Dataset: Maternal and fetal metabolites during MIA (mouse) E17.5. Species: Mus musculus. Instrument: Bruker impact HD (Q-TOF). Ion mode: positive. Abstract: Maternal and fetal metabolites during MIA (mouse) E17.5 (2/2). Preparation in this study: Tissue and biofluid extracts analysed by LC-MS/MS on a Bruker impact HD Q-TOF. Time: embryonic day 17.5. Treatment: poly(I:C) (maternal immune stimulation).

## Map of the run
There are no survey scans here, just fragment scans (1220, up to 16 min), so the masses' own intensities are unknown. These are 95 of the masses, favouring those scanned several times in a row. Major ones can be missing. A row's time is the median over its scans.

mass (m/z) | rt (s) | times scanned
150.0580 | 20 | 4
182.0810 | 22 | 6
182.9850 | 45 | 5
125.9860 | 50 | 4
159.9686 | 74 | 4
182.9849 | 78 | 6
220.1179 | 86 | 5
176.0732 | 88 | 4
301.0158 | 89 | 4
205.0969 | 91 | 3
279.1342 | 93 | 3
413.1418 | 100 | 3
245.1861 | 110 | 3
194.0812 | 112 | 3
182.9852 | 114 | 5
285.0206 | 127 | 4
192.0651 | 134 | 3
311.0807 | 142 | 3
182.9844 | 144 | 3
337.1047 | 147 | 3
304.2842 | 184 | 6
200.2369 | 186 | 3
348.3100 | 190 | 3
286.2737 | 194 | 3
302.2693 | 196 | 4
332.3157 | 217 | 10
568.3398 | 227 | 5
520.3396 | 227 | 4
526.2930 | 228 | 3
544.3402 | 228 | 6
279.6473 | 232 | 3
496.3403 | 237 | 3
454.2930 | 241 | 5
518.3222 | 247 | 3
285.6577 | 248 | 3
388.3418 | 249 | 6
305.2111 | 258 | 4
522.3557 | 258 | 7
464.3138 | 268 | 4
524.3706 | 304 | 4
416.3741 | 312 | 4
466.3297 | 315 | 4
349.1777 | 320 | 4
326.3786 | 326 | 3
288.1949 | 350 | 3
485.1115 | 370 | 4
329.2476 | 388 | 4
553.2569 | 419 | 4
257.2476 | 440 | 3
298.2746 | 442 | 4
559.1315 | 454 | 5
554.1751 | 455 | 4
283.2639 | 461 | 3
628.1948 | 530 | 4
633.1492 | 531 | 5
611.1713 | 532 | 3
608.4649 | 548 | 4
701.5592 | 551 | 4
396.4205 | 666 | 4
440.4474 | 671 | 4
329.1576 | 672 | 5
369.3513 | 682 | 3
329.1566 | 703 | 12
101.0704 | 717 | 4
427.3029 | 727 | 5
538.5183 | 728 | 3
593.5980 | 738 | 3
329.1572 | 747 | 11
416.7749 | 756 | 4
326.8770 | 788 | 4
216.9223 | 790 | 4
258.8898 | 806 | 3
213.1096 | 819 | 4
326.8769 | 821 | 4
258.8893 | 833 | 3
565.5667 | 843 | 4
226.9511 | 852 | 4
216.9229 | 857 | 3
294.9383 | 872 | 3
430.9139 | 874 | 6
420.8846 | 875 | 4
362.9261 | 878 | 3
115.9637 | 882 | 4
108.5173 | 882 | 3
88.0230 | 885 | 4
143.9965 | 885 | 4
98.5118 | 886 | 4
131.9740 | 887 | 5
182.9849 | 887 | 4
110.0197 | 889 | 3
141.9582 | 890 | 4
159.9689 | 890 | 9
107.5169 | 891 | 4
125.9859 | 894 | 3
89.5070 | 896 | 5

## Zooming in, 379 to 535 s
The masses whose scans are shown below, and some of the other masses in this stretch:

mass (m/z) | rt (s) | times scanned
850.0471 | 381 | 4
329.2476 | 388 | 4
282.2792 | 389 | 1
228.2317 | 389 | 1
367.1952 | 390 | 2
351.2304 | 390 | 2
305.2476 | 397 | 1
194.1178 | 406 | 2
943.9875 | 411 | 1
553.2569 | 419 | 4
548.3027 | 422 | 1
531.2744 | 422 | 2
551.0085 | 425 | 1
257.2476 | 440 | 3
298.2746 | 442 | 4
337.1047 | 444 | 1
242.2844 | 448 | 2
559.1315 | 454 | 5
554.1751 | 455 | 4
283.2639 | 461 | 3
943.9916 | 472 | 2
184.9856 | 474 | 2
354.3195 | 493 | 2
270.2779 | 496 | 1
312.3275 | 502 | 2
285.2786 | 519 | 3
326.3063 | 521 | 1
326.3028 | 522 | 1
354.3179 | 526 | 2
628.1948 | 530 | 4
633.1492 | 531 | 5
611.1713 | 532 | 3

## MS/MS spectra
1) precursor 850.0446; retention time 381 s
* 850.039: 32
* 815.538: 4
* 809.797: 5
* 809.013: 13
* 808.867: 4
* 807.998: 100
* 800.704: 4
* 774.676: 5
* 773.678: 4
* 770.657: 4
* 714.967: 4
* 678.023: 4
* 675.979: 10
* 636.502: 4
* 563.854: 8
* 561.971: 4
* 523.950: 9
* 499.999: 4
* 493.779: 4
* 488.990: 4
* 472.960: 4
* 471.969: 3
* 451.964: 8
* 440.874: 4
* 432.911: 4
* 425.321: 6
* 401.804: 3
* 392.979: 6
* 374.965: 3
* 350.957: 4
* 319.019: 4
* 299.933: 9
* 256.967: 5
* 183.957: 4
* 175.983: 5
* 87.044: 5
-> Losses from the precursor: C3H6 to 807.998. By mass alone: 87.044 C4H7O2+. Formula: undetermined. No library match.

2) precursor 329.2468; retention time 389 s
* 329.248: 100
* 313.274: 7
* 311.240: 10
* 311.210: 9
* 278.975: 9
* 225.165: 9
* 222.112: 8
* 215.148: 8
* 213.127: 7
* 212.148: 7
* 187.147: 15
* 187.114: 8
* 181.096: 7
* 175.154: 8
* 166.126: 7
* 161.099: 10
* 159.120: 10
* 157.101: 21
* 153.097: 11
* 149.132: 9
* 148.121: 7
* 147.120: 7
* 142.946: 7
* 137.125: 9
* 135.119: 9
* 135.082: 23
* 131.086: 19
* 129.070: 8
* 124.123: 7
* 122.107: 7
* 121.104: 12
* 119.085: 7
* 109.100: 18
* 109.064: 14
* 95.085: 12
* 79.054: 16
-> Ion formula C22H33O2+; adduct and structure open.

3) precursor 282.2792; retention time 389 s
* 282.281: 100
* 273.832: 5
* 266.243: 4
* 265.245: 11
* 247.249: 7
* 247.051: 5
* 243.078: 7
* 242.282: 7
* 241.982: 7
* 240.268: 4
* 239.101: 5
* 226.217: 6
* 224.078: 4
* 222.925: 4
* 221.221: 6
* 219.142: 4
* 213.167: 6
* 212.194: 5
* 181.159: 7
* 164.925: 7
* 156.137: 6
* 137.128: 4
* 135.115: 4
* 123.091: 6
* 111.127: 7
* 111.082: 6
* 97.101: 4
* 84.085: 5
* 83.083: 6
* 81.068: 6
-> Ion formula probably C18H36NO+.

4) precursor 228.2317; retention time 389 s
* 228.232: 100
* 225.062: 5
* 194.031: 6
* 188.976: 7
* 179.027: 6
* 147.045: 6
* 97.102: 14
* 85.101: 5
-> Ion formula probably C14H30NO+.

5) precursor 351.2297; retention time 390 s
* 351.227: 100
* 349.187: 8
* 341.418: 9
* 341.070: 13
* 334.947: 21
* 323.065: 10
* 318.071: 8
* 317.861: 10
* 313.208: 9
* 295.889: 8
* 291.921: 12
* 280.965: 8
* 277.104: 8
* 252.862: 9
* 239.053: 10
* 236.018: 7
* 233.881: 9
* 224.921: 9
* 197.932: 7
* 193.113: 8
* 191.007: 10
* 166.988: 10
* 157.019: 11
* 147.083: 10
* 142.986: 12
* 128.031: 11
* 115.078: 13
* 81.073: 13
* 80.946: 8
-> Ion formula C22H32NaO2+; adduct and structure open. This ion alone may not settle the call. Much of the strong signal is not assigned to this ion.

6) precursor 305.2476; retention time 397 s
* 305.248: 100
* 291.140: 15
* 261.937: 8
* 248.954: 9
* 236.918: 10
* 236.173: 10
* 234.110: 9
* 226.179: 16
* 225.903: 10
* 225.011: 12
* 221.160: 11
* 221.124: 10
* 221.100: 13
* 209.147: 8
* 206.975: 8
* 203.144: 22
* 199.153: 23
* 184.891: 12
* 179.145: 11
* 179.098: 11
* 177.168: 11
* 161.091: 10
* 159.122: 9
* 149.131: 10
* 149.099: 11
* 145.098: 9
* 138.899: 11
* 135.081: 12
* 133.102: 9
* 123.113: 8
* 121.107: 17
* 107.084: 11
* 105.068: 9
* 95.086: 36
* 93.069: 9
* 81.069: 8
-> Ion formula C20H33O2+; adduct and structure open.

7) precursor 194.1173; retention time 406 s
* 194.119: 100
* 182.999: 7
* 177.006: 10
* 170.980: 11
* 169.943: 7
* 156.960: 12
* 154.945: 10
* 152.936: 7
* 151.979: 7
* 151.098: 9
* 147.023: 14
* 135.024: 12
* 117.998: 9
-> Ion formula probably C11H16NO2+. A better scan would help confirm this.

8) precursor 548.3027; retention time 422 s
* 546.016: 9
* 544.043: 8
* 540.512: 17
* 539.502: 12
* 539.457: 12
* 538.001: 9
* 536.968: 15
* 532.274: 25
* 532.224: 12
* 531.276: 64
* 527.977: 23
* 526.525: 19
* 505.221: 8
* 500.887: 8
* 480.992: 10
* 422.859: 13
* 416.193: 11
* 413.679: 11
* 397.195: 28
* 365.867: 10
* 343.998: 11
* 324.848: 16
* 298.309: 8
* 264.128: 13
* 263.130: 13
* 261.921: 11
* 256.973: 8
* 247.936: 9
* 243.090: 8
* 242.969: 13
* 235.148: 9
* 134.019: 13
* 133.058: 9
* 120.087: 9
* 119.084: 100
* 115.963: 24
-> Ion formula probably C34H38N5O2+. Much of the strong signal is not assigned to this ion.

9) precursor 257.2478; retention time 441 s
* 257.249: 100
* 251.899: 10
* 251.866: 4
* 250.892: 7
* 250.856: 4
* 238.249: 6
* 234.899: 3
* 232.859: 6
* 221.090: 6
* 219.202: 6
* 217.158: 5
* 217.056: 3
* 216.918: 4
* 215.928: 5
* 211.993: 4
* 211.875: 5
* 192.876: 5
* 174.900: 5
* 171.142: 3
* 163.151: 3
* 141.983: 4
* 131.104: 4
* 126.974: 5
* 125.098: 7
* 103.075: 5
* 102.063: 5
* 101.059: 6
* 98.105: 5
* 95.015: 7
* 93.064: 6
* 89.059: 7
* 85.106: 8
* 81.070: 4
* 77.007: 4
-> Ion formula probably C16H33O2+.

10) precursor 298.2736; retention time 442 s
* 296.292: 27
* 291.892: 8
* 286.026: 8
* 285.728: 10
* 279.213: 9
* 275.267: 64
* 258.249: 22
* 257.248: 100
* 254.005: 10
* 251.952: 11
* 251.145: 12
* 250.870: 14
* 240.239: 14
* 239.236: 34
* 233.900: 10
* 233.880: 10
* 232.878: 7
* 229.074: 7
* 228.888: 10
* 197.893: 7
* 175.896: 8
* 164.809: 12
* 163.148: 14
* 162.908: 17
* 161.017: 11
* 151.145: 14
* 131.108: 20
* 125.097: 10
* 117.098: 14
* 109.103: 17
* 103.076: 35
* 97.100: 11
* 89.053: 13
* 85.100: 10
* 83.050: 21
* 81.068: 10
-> Ion formula C18H36NO2+; adduct and structure open. Much of the strong signal is not assigned to this ion.

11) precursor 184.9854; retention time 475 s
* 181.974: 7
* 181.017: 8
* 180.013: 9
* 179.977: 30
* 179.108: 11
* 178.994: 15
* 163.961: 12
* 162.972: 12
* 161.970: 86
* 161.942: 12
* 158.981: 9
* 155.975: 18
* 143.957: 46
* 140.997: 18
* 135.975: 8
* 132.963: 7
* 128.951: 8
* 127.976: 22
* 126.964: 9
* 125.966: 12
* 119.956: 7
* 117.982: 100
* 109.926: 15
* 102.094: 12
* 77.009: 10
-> Reads as inorganic or metal-containing ion. Confidence 0.80.

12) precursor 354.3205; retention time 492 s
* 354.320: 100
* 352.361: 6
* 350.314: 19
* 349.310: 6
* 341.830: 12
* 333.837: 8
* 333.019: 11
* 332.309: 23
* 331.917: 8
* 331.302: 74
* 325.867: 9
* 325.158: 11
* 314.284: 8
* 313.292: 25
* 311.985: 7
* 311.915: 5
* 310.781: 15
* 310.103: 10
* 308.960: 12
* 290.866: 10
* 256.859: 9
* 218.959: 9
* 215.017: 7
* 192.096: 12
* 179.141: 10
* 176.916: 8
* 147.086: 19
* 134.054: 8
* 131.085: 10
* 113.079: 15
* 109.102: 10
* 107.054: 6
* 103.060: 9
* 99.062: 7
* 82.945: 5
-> By mass alone: 131.085 C10H11+, 109.102 C8H13+. Formula: undetermined. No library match.

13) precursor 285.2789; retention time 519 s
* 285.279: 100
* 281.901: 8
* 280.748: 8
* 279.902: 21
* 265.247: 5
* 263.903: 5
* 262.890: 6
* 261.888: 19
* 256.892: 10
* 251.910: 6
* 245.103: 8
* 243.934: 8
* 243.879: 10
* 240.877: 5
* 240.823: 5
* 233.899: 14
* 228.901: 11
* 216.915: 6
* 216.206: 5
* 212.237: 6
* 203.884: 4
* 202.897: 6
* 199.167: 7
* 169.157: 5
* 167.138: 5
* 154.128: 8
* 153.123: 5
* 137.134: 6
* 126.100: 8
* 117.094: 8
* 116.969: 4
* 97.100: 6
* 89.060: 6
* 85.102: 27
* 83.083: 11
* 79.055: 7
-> Ion formula probably C18H37O2+.

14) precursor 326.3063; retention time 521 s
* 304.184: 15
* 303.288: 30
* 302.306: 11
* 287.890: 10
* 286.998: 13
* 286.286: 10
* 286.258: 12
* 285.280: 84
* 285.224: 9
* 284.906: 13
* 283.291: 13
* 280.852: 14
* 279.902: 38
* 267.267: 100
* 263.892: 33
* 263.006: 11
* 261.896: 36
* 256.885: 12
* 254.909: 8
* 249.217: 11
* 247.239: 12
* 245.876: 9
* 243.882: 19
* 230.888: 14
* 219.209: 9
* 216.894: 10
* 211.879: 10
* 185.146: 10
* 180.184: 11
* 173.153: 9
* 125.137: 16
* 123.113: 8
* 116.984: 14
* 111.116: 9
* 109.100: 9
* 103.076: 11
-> Ion formula C20H40NO2+; adduct and structure open. Much of the strong signal is not assigned to this ion.

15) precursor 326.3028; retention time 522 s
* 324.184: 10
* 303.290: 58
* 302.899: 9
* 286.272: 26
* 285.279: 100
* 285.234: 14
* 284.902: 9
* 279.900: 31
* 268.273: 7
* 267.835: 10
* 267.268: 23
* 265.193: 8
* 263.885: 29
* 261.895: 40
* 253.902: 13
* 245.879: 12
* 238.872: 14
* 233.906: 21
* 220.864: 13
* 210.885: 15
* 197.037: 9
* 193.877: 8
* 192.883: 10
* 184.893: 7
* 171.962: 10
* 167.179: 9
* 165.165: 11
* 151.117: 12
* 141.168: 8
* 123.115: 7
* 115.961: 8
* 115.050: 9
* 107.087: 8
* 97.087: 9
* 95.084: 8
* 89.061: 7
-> Ion formula C20H40NO2+; adduct and structure open. A better scan would help confirm this. Much of the strong signal is not assigned to this ion.

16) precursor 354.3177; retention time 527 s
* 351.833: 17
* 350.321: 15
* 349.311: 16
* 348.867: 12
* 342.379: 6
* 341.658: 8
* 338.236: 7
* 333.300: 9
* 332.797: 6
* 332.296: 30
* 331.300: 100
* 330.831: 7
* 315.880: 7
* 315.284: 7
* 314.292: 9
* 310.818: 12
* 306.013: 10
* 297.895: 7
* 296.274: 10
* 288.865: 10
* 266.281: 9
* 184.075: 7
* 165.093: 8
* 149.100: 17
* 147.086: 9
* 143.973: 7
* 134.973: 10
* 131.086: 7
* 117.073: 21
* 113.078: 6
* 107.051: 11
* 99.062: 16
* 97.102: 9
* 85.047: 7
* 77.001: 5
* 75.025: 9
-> By mass alone: 131.086 C10H11+, 97.102 C7H13+. Formula: undetermined. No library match.

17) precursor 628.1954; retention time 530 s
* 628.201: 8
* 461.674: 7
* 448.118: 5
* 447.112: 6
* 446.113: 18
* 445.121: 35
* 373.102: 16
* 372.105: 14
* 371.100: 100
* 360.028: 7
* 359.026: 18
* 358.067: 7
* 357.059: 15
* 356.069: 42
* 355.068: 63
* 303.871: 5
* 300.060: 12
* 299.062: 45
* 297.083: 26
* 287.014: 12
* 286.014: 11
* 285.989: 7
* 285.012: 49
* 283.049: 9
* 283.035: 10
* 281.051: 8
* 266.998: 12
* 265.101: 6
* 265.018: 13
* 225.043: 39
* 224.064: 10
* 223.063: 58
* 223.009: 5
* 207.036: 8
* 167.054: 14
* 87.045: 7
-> Reads as siloxane background ion. A better scan would help confirm this. Confidence 0.93.

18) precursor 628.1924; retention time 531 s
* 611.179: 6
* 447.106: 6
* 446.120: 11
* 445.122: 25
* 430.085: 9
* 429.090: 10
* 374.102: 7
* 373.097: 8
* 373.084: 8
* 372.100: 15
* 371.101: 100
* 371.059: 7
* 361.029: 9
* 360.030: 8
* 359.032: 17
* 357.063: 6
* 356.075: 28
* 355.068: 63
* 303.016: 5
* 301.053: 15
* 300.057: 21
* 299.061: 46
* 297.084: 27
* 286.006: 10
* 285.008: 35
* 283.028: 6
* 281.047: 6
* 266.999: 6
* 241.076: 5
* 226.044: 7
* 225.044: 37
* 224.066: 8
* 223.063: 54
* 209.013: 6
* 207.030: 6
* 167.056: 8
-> Reads as siloxane background ion. Confidence 0.95.

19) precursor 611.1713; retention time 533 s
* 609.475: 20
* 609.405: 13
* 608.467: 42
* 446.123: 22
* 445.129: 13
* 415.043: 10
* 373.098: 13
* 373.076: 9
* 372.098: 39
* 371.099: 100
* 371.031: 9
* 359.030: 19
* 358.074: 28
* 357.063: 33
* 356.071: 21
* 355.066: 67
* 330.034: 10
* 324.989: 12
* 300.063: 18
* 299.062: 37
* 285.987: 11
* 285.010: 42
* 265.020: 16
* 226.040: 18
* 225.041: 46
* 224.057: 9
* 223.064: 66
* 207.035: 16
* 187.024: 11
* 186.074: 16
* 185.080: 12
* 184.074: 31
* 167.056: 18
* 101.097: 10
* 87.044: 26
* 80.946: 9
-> By mass alone: 101.097 C6H13O+, 87.044 C4H7O2+. Formula: undetermined. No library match.

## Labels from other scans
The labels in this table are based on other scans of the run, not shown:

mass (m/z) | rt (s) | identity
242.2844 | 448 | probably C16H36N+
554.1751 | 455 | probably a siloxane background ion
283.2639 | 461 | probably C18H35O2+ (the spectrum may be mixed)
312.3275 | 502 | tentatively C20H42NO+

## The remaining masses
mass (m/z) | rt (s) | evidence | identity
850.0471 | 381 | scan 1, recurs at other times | unknown (perhaps background, or a peak's tail)
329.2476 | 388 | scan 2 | probably C22H33O2+
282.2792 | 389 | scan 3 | tentatively C18H36NO+
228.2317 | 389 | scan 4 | tentatively C14H30NO+
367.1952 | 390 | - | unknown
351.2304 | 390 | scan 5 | probably C22H32NaO2+ (the spectrum may be mixed)
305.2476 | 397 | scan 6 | probably C20H33O2+
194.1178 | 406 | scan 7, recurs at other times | tentatively C11H16NO2+ (perhaps background, or a peak's tail)
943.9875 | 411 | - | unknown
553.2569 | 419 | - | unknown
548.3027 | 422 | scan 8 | tentatively C34H38N5O2+ (the spectrum may be mixed)
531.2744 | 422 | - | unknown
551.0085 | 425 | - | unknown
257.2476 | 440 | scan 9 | tentatively C16H33O2+
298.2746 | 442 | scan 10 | probably C18H36NO2+ (the spectrum may be mixed)
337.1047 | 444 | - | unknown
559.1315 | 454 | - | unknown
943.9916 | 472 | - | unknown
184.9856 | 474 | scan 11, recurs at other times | probably an inorganic or metal-containing ion (perhaps background, or a peak's tail)
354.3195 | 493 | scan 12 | unknown
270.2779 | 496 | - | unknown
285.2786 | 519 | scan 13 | tentatively C18H37O2+
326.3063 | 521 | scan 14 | probably C20H40NO2+ (the spectrum may be mixed)
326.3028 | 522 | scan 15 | probably C20H40NO2+ (the spectrum may be mixed)
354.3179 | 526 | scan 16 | unknown
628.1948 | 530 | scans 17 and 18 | probably a siloxane background ion
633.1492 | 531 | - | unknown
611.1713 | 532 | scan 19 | unknown